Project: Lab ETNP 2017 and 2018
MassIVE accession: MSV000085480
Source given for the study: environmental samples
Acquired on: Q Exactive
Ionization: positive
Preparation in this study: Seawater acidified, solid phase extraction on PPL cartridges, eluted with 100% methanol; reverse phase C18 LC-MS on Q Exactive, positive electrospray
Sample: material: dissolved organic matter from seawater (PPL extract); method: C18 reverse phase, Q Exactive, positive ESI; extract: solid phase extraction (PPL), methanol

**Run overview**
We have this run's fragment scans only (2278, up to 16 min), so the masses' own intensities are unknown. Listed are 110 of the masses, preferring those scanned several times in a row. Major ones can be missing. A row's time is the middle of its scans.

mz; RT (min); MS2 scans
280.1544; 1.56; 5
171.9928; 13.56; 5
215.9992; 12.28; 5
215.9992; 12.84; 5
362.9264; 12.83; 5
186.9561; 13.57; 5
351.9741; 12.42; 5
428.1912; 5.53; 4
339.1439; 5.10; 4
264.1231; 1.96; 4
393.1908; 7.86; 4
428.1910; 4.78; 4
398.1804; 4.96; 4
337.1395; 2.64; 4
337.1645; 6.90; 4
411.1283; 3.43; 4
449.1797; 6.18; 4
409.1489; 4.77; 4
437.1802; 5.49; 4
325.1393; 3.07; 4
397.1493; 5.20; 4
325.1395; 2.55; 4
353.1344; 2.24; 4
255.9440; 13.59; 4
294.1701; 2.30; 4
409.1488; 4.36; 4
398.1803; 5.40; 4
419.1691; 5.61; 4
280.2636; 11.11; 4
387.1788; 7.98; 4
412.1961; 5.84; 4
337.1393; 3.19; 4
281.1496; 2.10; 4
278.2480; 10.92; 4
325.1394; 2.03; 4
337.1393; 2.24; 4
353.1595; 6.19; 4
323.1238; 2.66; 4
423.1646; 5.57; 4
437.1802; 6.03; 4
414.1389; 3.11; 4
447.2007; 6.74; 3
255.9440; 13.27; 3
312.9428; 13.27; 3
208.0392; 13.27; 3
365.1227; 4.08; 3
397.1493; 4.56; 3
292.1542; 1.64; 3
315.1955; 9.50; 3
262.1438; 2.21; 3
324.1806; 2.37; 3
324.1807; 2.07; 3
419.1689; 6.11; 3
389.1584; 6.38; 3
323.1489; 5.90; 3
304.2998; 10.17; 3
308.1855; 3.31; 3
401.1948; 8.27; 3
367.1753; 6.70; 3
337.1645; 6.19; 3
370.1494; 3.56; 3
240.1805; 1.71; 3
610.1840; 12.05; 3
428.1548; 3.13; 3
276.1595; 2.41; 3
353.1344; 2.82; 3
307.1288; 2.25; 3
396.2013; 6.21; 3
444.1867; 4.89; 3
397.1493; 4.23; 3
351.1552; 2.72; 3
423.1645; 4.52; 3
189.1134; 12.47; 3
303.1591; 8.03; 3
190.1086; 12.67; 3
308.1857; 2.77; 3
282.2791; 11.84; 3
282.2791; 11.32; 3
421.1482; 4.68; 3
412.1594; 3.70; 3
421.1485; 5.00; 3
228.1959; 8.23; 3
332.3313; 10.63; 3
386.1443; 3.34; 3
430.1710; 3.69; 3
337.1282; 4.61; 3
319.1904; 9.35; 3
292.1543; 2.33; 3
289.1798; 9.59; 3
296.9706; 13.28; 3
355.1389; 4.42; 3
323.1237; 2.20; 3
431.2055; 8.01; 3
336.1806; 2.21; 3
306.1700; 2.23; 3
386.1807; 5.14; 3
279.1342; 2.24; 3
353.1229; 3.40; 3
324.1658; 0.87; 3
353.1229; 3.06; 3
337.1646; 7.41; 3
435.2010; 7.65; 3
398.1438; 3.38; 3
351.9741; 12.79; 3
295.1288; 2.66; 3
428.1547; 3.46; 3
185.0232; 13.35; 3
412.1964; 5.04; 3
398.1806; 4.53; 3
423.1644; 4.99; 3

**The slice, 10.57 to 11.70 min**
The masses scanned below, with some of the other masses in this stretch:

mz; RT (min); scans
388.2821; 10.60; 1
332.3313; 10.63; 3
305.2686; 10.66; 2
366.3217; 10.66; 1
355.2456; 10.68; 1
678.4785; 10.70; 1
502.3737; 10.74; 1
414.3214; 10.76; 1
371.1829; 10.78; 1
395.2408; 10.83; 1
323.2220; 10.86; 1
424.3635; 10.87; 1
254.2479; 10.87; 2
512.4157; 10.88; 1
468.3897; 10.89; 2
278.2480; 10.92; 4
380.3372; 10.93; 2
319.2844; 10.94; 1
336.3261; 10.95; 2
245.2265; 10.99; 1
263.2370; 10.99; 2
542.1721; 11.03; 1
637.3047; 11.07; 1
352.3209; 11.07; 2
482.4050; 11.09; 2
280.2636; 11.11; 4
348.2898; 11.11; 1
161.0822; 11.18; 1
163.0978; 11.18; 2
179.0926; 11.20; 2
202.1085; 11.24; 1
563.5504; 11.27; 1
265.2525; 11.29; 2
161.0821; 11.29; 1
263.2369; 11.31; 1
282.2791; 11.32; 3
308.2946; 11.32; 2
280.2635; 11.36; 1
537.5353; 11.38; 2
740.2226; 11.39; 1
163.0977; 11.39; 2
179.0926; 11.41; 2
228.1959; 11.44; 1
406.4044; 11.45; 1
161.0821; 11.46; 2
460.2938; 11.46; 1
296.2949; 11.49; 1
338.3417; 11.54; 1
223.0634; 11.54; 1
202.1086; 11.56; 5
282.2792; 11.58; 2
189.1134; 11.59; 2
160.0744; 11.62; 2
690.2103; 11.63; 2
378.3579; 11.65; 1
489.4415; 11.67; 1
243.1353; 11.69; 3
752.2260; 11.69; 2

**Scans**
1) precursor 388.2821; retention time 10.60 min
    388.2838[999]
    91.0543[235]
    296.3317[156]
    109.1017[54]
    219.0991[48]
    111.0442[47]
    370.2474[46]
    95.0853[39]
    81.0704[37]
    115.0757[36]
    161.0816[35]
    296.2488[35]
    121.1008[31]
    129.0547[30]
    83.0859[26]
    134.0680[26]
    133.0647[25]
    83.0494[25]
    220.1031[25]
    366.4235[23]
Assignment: Ion formula C22H39NNaO3+; adduct and structure open. Another ion of the same compound would help confirm this. Estimated probability 0.98.
Assigned peaks:
  m/z 388.2838 C22H39NNaO3+ precursor
  m/z 219.0991 C11H16NaO3+ (C11H23N lost)
  m/z 133.0647 C9H9O+
  m/z 129.0547 C6H9O3+
  m/z 121.1008 C9H13+
  m/z 115.0757 C6H11O2+
  m/z 111.0442 C6H7O2+
  m/z 109.1017 C8H13+
  m/z 95.0853 C7H11+
  m/z 91.0543 C7H7+
  m/z 83.0859 C6H11+
  m/z 83.0494 C5H7O+
  m/z 81.0704 C6H9+

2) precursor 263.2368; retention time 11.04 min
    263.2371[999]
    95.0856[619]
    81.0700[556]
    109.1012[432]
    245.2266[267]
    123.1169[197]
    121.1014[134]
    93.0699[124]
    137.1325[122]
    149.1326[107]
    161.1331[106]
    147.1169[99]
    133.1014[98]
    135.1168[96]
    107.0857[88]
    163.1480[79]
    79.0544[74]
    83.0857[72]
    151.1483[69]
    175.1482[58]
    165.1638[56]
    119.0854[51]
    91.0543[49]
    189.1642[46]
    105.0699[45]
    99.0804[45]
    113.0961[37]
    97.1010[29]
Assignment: Ion formula C18H31O+; adduct and structure open. Estimated probability 1.00. Likely class: Fatty Acyls.
Assigned peaks:
  m/z 263.2371 C18H31O+ precursor
  m/z 245.2266 C18H29+ (H2O lost)
  m/z 189.1642 C14H21+ (C4H10O lost)
  m/z 175.1482 C13H19+ (C5H12O lost)
  m/z 165.1638 C12H21+ (C6H10O lost)
  m/z 163.1480 C12H19+ (C6H12O lost)
  m/z 161.1331 C12H17+ (C6H14O lost)
  m/z 151.1483 C11H19+ (C7H12O lost)
  m/z 149.1326 C11H17+ (C7H14O lost)
  m/z 147.1169 C11H15+ (C7H16O lost)
  m/z 137.1325 C10H17+ (C8H14O lost)
  m/z 135.1168 C10H15+ (C8H16O lost)
  m/z 133.1014 C10H13+ (C8H18O lost)
  m/z 123.1169 C9H15+ (C9H16O lost)
  m/z 121.1014 C9H13+ (C9H18O lost)
  m/z 119.0854 C9H11+ (C9H20O lost)
  m/z 113.0961 C7H13O+ (C11H18 lost)
  m/z 109.1012 C8H13+ (C10H18O lost)
  m/z 107.0857 C8H11+ (C10H20O lost)
  m/z 105.0699 C8H9+ (C10H22O lost)
  m/z 99.0804 C6H11O+ (C12H20 lost)
  m/z 97.1010 C7H13+ (C11H18O lost)
  m/z 95.0856 C7H11+ (C11H20O lost)
  m/z 93.0699 C7H9+ (C11H22O lost)
  m/z 91.0543 C7H7+ (C11H24O lost)
  m/z 83.0857 C6H11+ (C12H20O lost)
  m/z 81.0700 C6H9+ (C12H22O lost)
  m/z 79.0544 C6H7+ (C12H24O lost)

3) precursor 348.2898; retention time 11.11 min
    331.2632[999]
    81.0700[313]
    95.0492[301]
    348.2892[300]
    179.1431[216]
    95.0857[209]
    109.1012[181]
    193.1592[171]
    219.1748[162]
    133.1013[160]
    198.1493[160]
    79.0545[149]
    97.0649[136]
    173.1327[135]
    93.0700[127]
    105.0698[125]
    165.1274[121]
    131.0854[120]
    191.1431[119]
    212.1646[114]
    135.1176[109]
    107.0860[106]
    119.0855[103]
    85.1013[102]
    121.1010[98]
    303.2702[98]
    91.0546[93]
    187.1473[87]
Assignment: Ion formula C22H38NO2+; adduct and structure open. Estimated probability 0.99.
Assigned peaks:
  m/z 348.2892 C22H38NO2+ precursor
  m/z 331.2632 C22H35O2+ (NH3 lost)
  m/z 219.1748 C15H23O+ (C7H15NO lost)
  m/z 212.1646 C12H22NO2+ (C10H16 lost)
  m/z 198.1493 C11H20NO2+ (C11H18 lost)
  m/z 193.1592 C13H21O+ (C9H17NO lost)
  m/z 191.1431 C13H19O+ (C9H19NO lost)
  m/z 187.1473 C14H19+ (C8H19NO2 lost)
  m/z 179.1431 C12H19O+ (C10H19NO lost)
  m/z 173.1327 C13H17+ (C9H21NO2 lost)
  m/z 165.1274 C11H17O+ (C11H21NO lost)
  m/z 135.1176 C10H15+
  m/z 133.1013 C10H13+
  m/z 131.0854 C10H11+
  m/z 121.1010 C9H13+
  m/z 119.0855 C9H11+
  m/z 109.1012 C8H13+
  m/z 107.0860 C8H11+
  m/z 105.0698 C8H9+
  m/z 97.0649 C6H9O+
  m/z 95.0857 C7H11+
  m/z 95.0492 C6H7O+
  m/z 93.0700 C7H9+
  m/z 91.0546 C7H7+
  m/z 85.1013 C6H13+
  m/z 81.0700 C6H9+
  m/z 79.0545 C6H7+

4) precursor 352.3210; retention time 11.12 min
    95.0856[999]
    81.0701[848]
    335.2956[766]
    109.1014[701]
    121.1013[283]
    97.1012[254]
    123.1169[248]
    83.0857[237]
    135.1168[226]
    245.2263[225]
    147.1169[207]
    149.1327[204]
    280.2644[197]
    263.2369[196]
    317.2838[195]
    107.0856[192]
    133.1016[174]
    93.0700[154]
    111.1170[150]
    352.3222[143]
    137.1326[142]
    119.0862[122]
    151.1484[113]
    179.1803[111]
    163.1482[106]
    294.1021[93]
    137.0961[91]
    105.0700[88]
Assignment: Ion formula C22H42NO2+; adduct and structure open. Estimated probability 1.00.
Assigned peaks:
  m/z 352.3222 C22H42NO2+ precursor
  m/z 335.2956 C22H39O2+ (NH3 lost)
  m/z 317.2838 C22H37O+ (H2O + NH3 lost)
  m/z 280.2644 C18H34NO+ (C4H8O lost)
  m/z 263.2369 C18H31O+ (C4H11NO lost)
  m/z 179.1803 C13H23+ (C9H19NO2 lost)
  m/z 163.1482 C12H19+ (C10H23NO2 lost)
  m/z 151.1484 C11H19+
  m/z 149.1327 C11H17+
  m/z 147.1169 C11H15+
  m/z 137.1326 C10H17+
  m/z 137.0961 C9H13O+
  m/z 135.1168 C10H15+
  m/z 133.1016 C10H13+
  m/z 123.1169 C9H15+
  m/z 121.1013 C9H13+
  m/z 119.0862 C9H11+
  m/z 111.1170 C8H15+
  m/z 109.1014 C8H13+
  m/z 107.0856 C8H11+
  m/z 105.0700 C8H9+
  m/z 97.1012 C7H13+
  m/z 95.0856 C7H11+
  m/z 93.0700 C7H9+
  m/z 83.0857 C6H11+
  m/z 81.0701 C6H9+

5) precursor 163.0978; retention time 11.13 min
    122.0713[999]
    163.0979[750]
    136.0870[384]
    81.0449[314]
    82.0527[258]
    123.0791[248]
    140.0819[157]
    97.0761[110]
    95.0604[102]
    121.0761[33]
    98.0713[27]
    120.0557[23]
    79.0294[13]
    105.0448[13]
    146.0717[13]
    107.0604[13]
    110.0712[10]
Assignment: Ion formula C8H11N4+; adduct and structure open. Estimated probability 1.00.
Assigned peaks:
  m/z 163.0979 C8H11N4+ precursor
  m/z 136.0870 C7H10N3+ (HCN lost)
  m/z 123.0791 C6H9N3+•
  m/z 122.0713 C6H8N3+ (C2H3N lost)
  m/z 97.0761 C5H9N2+ (C3H2N2 lost)
  m/z 95.0604 C5H7N2+ (C3H4N2 lost)
  m/z 81.0449 C4H5N2+ (C4H6N2 lost)

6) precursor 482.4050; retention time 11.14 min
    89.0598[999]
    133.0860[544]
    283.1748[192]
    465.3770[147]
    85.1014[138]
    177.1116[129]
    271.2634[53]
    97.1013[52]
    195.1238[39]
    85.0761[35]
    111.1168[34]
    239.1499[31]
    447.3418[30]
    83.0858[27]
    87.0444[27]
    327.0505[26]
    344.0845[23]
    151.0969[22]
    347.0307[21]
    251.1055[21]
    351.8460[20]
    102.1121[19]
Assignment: C25H56NO7+; most likely C25H52O7 as [M+NH4]+. No structure assigned. Estimated probability 0.98. Likely class: Organooxygen compounds.
Assigned peaks:
  m/z 283.1748 C12H27O7+ (C13H29N lost)
  m/z 97.1013 C7H13+
  m/z 85.1014 C6H13+

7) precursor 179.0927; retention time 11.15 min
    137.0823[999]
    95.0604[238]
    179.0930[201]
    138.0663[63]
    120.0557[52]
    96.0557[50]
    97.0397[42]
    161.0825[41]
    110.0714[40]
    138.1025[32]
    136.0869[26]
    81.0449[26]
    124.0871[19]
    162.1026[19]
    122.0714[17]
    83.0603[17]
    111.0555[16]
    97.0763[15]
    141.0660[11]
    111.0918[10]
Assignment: Ion formula C8H11N4O+; adduct and structure open. Estimated probability 1.00.
Assigned peaks:
  m/z 179.0930 C8H11N4O+ precursor
  m/z 161.0825 C8H9N4+ (H2O lost)
  m/z 138.0663 C6H8N3O+ (C2H3N lost)
  m/z 137.0823 C6H9N4+ (C2H2O lost)
  m/z 120.0557 C6H6N3+ (C2H5NO lost)
  m/z 97.0397 C4H5N2O+ (C4H6N2 lost)
  m/z 96.0557 C4H6N3+ (C4H5NO lost)
  m/z 95.0604 C5H7N2+ (C3H4N2O lost)

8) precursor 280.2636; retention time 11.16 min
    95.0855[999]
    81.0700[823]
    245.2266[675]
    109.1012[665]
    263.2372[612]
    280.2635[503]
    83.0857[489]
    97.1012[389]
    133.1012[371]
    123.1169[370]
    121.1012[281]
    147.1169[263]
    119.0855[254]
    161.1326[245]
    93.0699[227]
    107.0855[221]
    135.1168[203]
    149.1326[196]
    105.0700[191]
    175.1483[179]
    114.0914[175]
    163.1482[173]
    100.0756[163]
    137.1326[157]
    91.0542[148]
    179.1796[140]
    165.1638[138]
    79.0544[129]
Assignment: Ion formula C18H34NO+; adduct and structure open. Estimated probability 0.99. Likely class: Fatty Acyls.
Assigned peaks:
  m/z 280.2635 C18H34NO+ precursor
  m/z 263.2372 C18H31O+ (NH3 lost)
  m/z 245.2266 C18H29+ (H2O + NH3 lost)
  m/z 179.1796 C13H23+ (C5H11NO lost)
  m/z 165.1638 C12H21+ (C6H13NO lost)
  m/z 163.1482 C12H19+ (C6H15NO lost)
  m/z 149.1326 C11H17+ (C7H17NO lost)
  m/z 147.1169 C11H15+
  m/z 137.1326 C10H17+ (C8H17NO lost)
  m/z 135.1168 C10H15+ (C8H19NO lost)
  m/z 133.1012 C10H13+
  m/z 123.1169 C9H15+ (C9H19NO lost)
  m/z 121.1012 C9H13+ (C9H21NO lost)
  m/z 119.0855 C9H11+
  m/z 114.0914 C6H12NO+ (C12H22 lost)
  m/z 109.1012 C8H13+ (C10H21NO lost)
  m/z 107.0855 C8H11+ (C10H23NO lost)
  m/z 105.0700 C8H9+
  m/z 100.0756 C5H10NO+ (C13H24 lost)
  m/z 97.1012 C7H13+ (C11H21NO lost)
  m/z 95.0855 C7H11+ (C11H23NO lost)
  m/z 93.0699 C7H9+ (C11H25NO lost)
  m/z 91.0542 C7H7+
  m/z 83.0857 C6H11+ (C12H23NO lost)
  m/z 81.0700 C6H9+ (C12H25NO lost)
  m/z 79.0544 C6H7+

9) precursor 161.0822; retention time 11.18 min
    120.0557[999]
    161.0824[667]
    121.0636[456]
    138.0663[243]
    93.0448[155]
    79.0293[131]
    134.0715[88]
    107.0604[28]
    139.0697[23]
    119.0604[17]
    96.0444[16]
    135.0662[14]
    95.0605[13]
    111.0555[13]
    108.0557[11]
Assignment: Ion formula C8H9N4+; adduct and structure open. Estimated probability 1.00.
Assigned peaks:
  m/z 161.0824 C8H9N4+ precursor
  m/z 134.0715 C7H8N3+ (HCN lost)
  m/z 121.0636 C6H7N3+•
  m/z 120.0557 C6H6N3+ (C2H3N lost)
  m/z 93.0448 C5H5N2+ (C3H4N2 lost)
  m/z 79.0293 C4H3N2+ (C4H6N2 lost)

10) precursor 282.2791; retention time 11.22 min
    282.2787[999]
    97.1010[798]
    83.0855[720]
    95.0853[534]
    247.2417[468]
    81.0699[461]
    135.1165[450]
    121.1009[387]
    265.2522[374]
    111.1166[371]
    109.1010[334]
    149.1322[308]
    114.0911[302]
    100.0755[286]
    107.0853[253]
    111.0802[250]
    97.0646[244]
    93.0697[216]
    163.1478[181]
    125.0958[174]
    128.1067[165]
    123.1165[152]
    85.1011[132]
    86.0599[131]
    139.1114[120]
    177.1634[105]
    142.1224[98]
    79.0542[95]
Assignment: Ion formula C18H36NO+; adduct and structure open. Estimated probability 1.00. Likely class: Fatty Acyls.
Assigned peaks:
  m/z 282.2787 C18H36NO+ precursor
  m/z 265.2522 C18H33O+ (NH3 lost)
  m/z 247.2417 C18H31+ (H2O + NH3 lost)
  m/z 149.1322 C11H17+
  m/z 142.1224 C8H16NO+ (C10H20 lost)
  m/z 139.1114 C9H15O+ (C9H21N lost)
  m/z 135.1165 C10H15+
  m/z 128.1067 C7H14NO+ (C11H22 lost)
  m/z 125.0958 C8H13O+ (C10H23N lost)
  m/z 123.1165 C9H15+ (C9H21NO lost)
  m/z 121.1009 C9H13+
  m/z 114.0911 C6H12NO+ (C12H24 lost)
  m/z 111.1166 C8H15+ (C10H21NO lost)
  m/z 111.0802 C7H11O+ (C11H25N lost)
  m/z 109.1010 C8H13+ (C10H23NO lost)
  m/z 107.0853 C8H11+
  m/z 100.0755 C5H10NO+ (C13H26 lost)
  m/z 97.1010 C7H13+ (C11H23NO lost)
  m/z 97.0646 C6H9O+ (C12H27N lost)
  m/z 95.0853 C7H11+ (C11H25NO lost)
  m/z 93.0697 C7H9+
  m/z 86.0599 C4H8NO+ (C14H28 lost)
  m/z 85.1011 C6H13+ (C12H23NO lost)
  m/z 83.0855 C6H11+ (C12H25NO lost)
  m/z 81.0699 C6H9+
  m/z 79.0542 C6H7+

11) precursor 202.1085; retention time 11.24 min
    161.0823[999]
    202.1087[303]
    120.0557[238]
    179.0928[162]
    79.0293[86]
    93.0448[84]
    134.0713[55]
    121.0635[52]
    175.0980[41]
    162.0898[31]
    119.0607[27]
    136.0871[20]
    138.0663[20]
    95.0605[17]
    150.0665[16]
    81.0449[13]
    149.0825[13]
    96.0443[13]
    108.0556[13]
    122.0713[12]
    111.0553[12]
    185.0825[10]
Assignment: Ion formula C10H12N5+; adduct and structure open. Estimated probability 1.00.
Assigned peaks:
  m/z 202.1087 C10H12N5+ precursor
  m/z 175.0980 C9H11N4+ (HCN lost)
  m/z 161.0823 C8H9N4+ (C2H3N lost)
  m/z 134.0713 C7H8N3+ (C3H4N2 lost)
  m/z 120.0557 C6H6N3+ (C4H6N2 lost)
  m/z 93.0448 C5H5N2+ (C5H7N3 lost)
  m/z 79.0293 C4H3N2+ (C6H9N3 lost)

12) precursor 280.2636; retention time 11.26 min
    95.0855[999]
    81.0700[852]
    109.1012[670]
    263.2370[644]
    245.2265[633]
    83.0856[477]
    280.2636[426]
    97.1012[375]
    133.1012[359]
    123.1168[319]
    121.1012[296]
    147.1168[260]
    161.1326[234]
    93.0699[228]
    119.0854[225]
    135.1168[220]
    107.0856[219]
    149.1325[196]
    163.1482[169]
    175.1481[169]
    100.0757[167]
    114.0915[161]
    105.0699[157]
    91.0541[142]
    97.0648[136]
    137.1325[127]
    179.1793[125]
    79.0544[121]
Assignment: Ion formula C18H34NO+; adduct and structure open. Estimated probability 0.99. Likely class: Fatty Acyls.
Assigned peaks:
  m/z 280.2636 C18H34NO+ precursor
  m/z 263.2370 C18H31O+ (NH3 lost)
  m/z 245.2265 C18H29+ (H2O + NH3 lost)
  m/z 179.1793 C13H23+ (C5H11NO lost)
  m/z 163.1482 C12H19+ (C6H15NO lost)
  m/z 149.1325 C11H17+ (C7H17NO lost)
  m/z 147.1168 C11H15+
  m/z 137.1325 C10H17+ (C8H17NO lost)
  m/z 135.1168 C10H15+ (C8H19NO lost)
  m/z 133.1012 C10H13+
  m/z 123.1168 C9H15+ (C9H19NO lost)
  m/z 121.1012 C9H13+ (C9H21NO lost)
  m/z 119.0854 C9H11+
  m/z 114.0915 C6H12NO+ (C12H22 lost)
  m/z 109.1012 C8H13+ (C10H21NO lost)
  m/z 107.0856 C8H11+ (C10H23NO lost)
  m/z 105.0699 C8H9+
  m/z 100.0757 C5H10NO+ (C13H24 lost)
  m/z 97.1012 C7H13+ (C11H21NO lost)
  m/z 97.0648 C6H9O+ (C12H25N lost)
  m/z 95.0855 C7H11+ (C11H23NO lost)
  m/z 93.0699 C7H9+ (C11H25NO lost)
  m/z 91.0541 C7H7+
  m/z 83.0856 C6H11+ (C12H23NO lost)
  m/z 81.0700 C6H9+ (C12H25NO lost)
  m/z 79.0544 C6H7+

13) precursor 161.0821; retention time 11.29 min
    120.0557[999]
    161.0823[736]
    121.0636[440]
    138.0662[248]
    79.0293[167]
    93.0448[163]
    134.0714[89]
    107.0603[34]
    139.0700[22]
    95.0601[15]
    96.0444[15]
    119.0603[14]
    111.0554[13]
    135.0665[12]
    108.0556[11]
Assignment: Ion formula C8H9N4+; adduct and structure open. Estimated probability 1.00.
Assigned peaks:
  m/z 161.0823 C8H9N4+ precursor
  m/z 134.0714 C7H8N3+ (HCN lost)
  m/z 121.0636 C6H7N3+•
  m/z 120.0557 C6H6N3+ (C2H3N lost)
  m/z 93.0448 C5H5N2+ (C3H4N2 lost)
  m/z 79.0293 C4H3N2+ (C4H6N2 lost)

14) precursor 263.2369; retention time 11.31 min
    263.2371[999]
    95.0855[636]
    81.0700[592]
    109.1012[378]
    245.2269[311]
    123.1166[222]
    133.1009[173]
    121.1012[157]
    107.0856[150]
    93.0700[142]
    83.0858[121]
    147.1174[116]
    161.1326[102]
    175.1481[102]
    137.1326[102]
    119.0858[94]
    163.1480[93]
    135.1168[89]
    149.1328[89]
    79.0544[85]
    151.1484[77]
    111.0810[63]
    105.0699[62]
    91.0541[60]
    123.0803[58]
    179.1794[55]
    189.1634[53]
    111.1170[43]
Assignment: Ion formula C18H31O+; adduct and structure open. Estimated probability 1.00. Likely class: Fatty Acyls.
Assigned peaks:
  m/z 263.2371 C18H31O+ precursor
  m/z 245.2269 C18H29+ (H2O lost)
  m/z 189.1634 C14H21+ (C4H10O lost)
  m/z 179.1794 C13H23+ (C5H8O lost)
  m/z 175.1481 C13H19+ (C5H12O lost)
  m/z 163.1480 C12H19+ (C6H12O lost)
  m/z 161.1326 C12H17+ (C6H14O lost)
  m/z 151.1484 C11H19+ (C7H12O lost)
  m/z 149.1328 C11H17+ (C7H14O lost)
  m/z 147.1174 C11H15+ (C7H16O lost)
  m/z 137.1326 C10H17+ (C8H14O lost)
  m/z 135.1168 C10H15+ (C8H16O lost)
  m/z 133.1009 C10H13+ (C8H18O lost)
  m/z 123.1166 C9H15+ (C9H16O lost)
  m/z 123.0803 C8H11O+ (C10H20 lost)
  m/z 121.1012 C9H13+ (C9H18O lost)
  m/z 119.0858 C9H11+ (C9H20O lost)
  m/z 111.1170 C8H15+ (C10H16O lost)
  m/z 111.0810 C7H11O+ (C11H20 lost)
  m/z 109.1012 C8H13+ (C10H18O lost)
  m/z 107.0856 C8H11+ (C10H20O lost)
  m/z 105.0699 C8H9+ (C10H22O lost)
  m/z 95.0855 C7H11+ (C11H20O lost)
  m/z 93.0700 C7H9+ (C11H22O lost)
  m/z 91.0541 C7H7+ (C11H24O lost)
  m/z 83.0858 C6H11+ (C12H20O lost)
  m/z 81.0700 C6H9+ (C12H22O lost)
  m/z 79.0544 C6H7+ (C12H24O lost)

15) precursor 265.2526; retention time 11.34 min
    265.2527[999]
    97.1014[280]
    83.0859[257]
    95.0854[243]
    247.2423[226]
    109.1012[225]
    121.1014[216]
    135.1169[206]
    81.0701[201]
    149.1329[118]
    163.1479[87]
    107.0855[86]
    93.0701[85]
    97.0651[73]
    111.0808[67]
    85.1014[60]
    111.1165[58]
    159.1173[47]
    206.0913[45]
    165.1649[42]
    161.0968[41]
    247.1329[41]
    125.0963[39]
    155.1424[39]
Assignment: Ion formula C18H33O+; adduct and structure open. Estimated probability 1.00. Likely class: Fatty Acyls.
Assigned peaks:
  m/z 265.2527 C18H33O+ precursor
  m/z 247.2423 C18H31+ (H2O lost)
  m/z 165.1649 C12H21+ (C6H12O lost)
  m/z 163.1479 C12H19+ (C6H14O lost)
  m/z 155.1424 C10H19O+ (C8H14 lost)
  m/z 149.1329 C11H17+ (C7H16O lost)
  m/z 135.1169 C10H15+ (C8H18O lost)
  m/z 125.0963 C8H13O+ (C10H20 lost)
  m/z 121.1014 C9H13+ (C9H20O lost)
  m/z 111.1165 C8H15+ (C10H18O lost)
  m/z 111.0808 C7H11O+ (C11H22 lost)
  m/z 109.1012 C8H13+ (C10H20O lost)
  m/z 107.0855 C8H11+ (C10H22O lost)
  m/z 97.1014 C7H13+ (C11H20O lost)
  m/z 97.0651 C6H9O+ (C12H24 lost)
  m/z 95.0854 C7H11+ (C11H22O lost)
  m/z 93.0701 C7H9+ (C11H24O lost)
  m/z 85.1014 C6H13+ (C12H20O lost)
  m/z 83.0859 C6H11+ (C12H22O lost)
  m/z 81.0701 C6H9+ (C12H24O lost)

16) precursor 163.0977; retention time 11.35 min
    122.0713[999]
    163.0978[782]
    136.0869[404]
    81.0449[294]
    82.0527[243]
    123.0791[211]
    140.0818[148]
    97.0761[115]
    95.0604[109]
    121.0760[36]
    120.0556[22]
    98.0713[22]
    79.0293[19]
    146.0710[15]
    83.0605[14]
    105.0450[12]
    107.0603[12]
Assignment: Ion formula C8H11N4+; adduct and structure open. Estimated probability 1.00.
Assigned peaks:
  m/z 163.0978 C8H11N4+ precursor
  m/z 136.0869 C7H10N3+ (HCN lost)
  m/z 123.0791 C6H9N3+•
  m/z 122.0713 C6H8N3+ (C2H3N lost)
  m/z 97.0761 C5H9N2+ (C3H2N2 lost)
  m/z 95.0604 C5H7N2+ (C3H4N2 lost)
  m/z 81.0449 C4H5N2+ (C4H6N2 lost)

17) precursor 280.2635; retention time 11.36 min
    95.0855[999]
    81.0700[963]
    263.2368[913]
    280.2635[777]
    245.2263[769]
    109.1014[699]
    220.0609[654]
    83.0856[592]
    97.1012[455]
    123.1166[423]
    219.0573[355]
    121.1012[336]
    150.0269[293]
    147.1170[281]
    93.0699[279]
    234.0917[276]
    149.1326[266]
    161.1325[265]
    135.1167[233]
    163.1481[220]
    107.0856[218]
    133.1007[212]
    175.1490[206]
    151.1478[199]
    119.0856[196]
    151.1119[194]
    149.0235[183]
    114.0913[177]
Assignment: Probably FA 18:2 amide, C18H33NO, as [M+H]+. Estimated probability 0.77.
Assigned peaks:
  m/z 280.2635 C18H34NO+ precursor
  m/z 263.2368 C18H31O+ (NH3 lost)
  m/z 245.2263 C18H29+ (H2O + NH3 lost)
  m/z 163.1481 C12H19+ (C6H15NO lost)
  m/z 151.1478 C11H19+ (C7H15NO lost)
  m/z 151.1119 C10H15O+ (C8H19N lost)
  m/z 149.1326 C11H17+ (C7H17NO lost)
  m/z 147.1170 C11H15+
  m/z 135.1167 C10H15+ (C8H19NO lost)
  m/z 133.1007 C10H13+
  m/z 123.1166 C9H15+ (C9H19NO lost)
  m/z 121.1012 C9H13+ (C9H21NO lost)
  m/z 119.0856 C9H11+
  m/z 114.0913 C6H12NO+ (C12H22 lost)
  m/z 109.1014 C8H13+ (C10H21NO lost)
  m/z 107.0856 C8H11+ (C10H23NO lost)
  m/z 97.1012 C7H13+ (C11H21NO lost)
  m/z 95.0855 C7H11+ (C11H23NO lost)
  m/z 93.0699 C7H9+ (C11H25NO lost)
  m/z 83.0856 C6H11+ (C12H23NO lost)
  m/z 81.0700 C6H9+ (C12H25NO lost)

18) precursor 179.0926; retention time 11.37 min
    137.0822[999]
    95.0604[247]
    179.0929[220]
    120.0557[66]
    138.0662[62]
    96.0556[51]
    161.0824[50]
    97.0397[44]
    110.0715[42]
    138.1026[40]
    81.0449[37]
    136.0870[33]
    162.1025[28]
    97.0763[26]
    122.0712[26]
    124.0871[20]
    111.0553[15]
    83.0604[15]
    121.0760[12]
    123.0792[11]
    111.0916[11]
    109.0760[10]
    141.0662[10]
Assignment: Ion formula C8H11N4O+; adduct and structure open. Estimated probability 1.00.
Assigned peaks:
  m/z 179.0929 C8H11N4O+ precursor
  m/z 161.0824 C8H9N4+ (H2O lost)
  m/z 138.0662 C6H8N3O+ (C2H3N lost)
  m/z 137.0822 C6H9N4+ (C2H2O lost)
  m/z 120.0557 C6H6N3+ (C2H5NO lost)
  m/z 110.0715 C5H8N3+ (C3H3NO lost)
  m/z 97.0397 C4H5N2O+ (C4H6N2 lost)
  m/z 96.0556 C4H6N3+ (C4H5NO lost)
  m/z 95.0604 C5H7N2+ (C3H4N2O lost)

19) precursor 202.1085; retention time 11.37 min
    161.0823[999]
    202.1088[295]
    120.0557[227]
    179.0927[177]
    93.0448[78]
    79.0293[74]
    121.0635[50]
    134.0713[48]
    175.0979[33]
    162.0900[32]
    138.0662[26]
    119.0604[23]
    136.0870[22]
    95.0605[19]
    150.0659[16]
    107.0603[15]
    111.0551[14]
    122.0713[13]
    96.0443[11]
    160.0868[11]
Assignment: Ion formula C10H12N5+; adduct and structure open. Estimated probability 1.00.
Assigned peaks:
  m/z 202.1088 C10H12N5+ precursor
  m/z 161.0823 C8H9N4+ (C2H3N lost)
  m/z 134.0713 C7H8N3+ (C3H4N2 lost)
  m/z 120.0557 C6H6N3+ (C4H6N2 lost)
  m/z 93.0448 C5H5N2+ (C5H7N3 lost)
  m/z 79.0293 C4H3N2+ (C6H9N3 lost)

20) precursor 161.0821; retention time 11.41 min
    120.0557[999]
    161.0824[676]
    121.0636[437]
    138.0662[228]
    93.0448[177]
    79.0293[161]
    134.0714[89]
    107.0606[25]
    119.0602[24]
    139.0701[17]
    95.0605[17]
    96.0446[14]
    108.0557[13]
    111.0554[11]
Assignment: Ion formula C8H9N4+; adduct and structure open. Estimated probability 1.00.
Assigned peaks:
  m/z 161.0824 C8H9N4+ precursor
  m/z 134.0714 C7H8N3+ (HCN lost)
  m/z 121.0636 C6H7N3+•
  m/z 120.0557 C6H6N3+ (C2H3N lost)
  m/z 93.0448 C5H5N2+ (C3H4N2 lost)
  m/z 79.0293 C4H3N2+ (C4H6N2 lost)

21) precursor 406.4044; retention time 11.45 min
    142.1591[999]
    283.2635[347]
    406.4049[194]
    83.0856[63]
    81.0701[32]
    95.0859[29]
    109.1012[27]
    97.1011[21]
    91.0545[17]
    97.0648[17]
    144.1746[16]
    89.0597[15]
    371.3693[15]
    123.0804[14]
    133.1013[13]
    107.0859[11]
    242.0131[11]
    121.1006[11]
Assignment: Ion formula C27H52NO+; adduct and structure open. Estimated probability 1.00. Likely class: Fatty Acyls.
Assigned peaks:
  m/z 406.4049 C27H52NO+ precursor
  m/z 142.1591 C9H20N+
  m/z 83.0856 C6H11+

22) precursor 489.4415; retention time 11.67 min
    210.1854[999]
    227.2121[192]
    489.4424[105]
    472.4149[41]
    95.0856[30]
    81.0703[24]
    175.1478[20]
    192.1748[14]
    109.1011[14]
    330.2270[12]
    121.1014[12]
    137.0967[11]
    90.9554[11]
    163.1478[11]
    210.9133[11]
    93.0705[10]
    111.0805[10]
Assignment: C31H57N2O2+; most likely C31H56N2O2 as [M+H]+. No structure assigned. Estimated probability 0.71.
Assigned peaks:
  m/z 489.4424 C31H57N2O2+ precursor
  m/z 472.4149 C31H54NO2+ (NH3 lost)
  m/z 227.2121 C13H27N2O+
  m/z 210.1854 C13H24NO+

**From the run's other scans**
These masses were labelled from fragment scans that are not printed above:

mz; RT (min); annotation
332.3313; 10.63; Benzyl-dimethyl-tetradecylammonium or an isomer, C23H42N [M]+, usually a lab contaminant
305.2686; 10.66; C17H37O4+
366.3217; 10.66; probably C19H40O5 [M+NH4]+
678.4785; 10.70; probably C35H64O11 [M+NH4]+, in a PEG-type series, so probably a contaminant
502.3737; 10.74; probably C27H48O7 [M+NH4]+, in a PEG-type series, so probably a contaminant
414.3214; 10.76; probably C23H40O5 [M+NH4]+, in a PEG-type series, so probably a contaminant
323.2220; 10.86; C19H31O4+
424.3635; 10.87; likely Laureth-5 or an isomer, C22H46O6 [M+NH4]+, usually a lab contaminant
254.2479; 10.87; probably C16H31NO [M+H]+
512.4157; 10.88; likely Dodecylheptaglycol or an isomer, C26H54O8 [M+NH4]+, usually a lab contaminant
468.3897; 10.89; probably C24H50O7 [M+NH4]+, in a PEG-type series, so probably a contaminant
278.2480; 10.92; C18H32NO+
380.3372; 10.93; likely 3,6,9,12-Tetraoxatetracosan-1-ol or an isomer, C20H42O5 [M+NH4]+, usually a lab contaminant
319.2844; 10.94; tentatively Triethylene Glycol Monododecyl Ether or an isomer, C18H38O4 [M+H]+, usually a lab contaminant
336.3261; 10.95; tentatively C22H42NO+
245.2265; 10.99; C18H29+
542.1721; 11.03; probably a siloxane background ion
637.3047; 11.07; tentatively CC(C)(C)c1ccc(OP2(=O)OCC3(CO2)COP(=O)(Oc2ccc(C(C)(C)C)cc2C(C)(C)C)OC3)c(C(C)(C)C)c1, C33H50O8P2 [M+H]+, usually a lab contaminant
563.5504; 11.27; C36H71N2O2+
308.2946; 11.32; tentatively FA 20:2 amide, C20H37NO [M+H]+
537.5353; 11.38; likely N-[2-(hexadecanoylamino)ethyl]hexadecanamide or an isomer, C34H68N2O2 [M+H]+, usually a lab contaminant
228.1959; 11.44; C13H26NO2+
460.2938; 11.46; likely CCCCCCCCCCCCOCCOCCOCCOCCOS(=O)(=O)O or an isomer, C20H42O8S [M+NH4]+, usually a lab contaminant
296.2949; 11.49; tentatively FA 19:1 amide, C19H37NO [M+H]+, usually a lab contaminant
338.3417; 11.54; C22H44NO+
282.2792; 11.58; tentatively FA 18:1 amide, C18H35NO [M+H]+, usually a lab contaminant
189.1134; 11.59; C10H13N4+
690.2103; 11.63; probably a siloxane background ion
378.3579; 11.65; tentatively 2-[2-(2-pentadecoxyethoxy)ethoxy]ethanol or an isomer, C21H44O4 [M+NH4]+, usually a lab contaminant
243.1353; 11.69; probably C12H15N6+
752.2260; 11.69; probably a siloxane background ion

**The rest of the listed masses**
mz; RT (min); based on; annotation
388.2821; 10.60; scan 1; probably C22H39NNaO3+
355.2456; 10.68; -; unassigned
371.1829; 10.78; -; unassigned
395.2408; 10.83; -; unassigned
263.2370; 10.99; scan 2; C18H31O+
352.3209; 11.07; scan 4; C22H42NO2+
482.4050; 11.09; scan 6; probably C25H52O7 [M+NH4]+, in a PEG-type series, so probably a contaminant
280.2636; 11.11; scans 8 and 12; C18H34NO+
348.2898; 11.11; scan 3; C22H38NO2+
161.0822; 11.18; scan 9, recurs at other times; C8H9N4+ (perhaps background, or a peak's tail)
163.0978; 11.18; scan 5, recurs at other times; C8H11N4+ (perhaps background, or a peak's tail)
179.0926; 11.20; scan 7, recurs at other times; C8H11N4O+ (perhaps background, or a peak's tail)
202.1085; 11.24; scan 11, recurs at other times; C10H12N5+ (perhaps background, or a peak's tail)
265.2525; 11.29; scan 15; C18H33O+
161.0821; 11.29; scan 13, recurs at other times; C8H9N4+ (perhaps background, or a peak's tail)
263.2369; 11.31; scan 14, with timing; probably [M+H-NH3]+ of the molecule that gives 280.2635 (likely FA 18:2 amide)
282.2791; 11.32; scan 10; C18H36NO+
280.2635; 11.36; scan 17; likely FA 18:2 amide, C18H33NO [M+H]+
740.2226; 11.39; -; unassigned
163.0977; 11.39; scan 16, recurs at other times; C8H11N4+ (perhaps background, or a peak's tail)
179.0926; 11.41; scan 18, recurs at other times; C8H11N4O+ (perhaps background, or a peak's tail)
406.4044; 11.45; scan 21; C27H52NO+
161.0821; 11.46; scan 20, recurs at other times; C8H9N4+ (perhaps background, or a peak's tail)
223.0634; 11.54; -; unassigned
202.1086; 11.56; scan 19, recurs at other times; C10H12N5+ (perhaps background, or a peak's tail)
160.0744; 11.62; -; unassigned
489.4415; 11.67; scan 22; probably C31H56N2O2 [M+H]+

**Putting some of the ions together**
- At 11.36 min, 2 masses probably come from one molecule, likely FA 18:2 amide (C18H33NO): 280.2635 [M+H]+ and 263.2369 [M+H-NH3]+.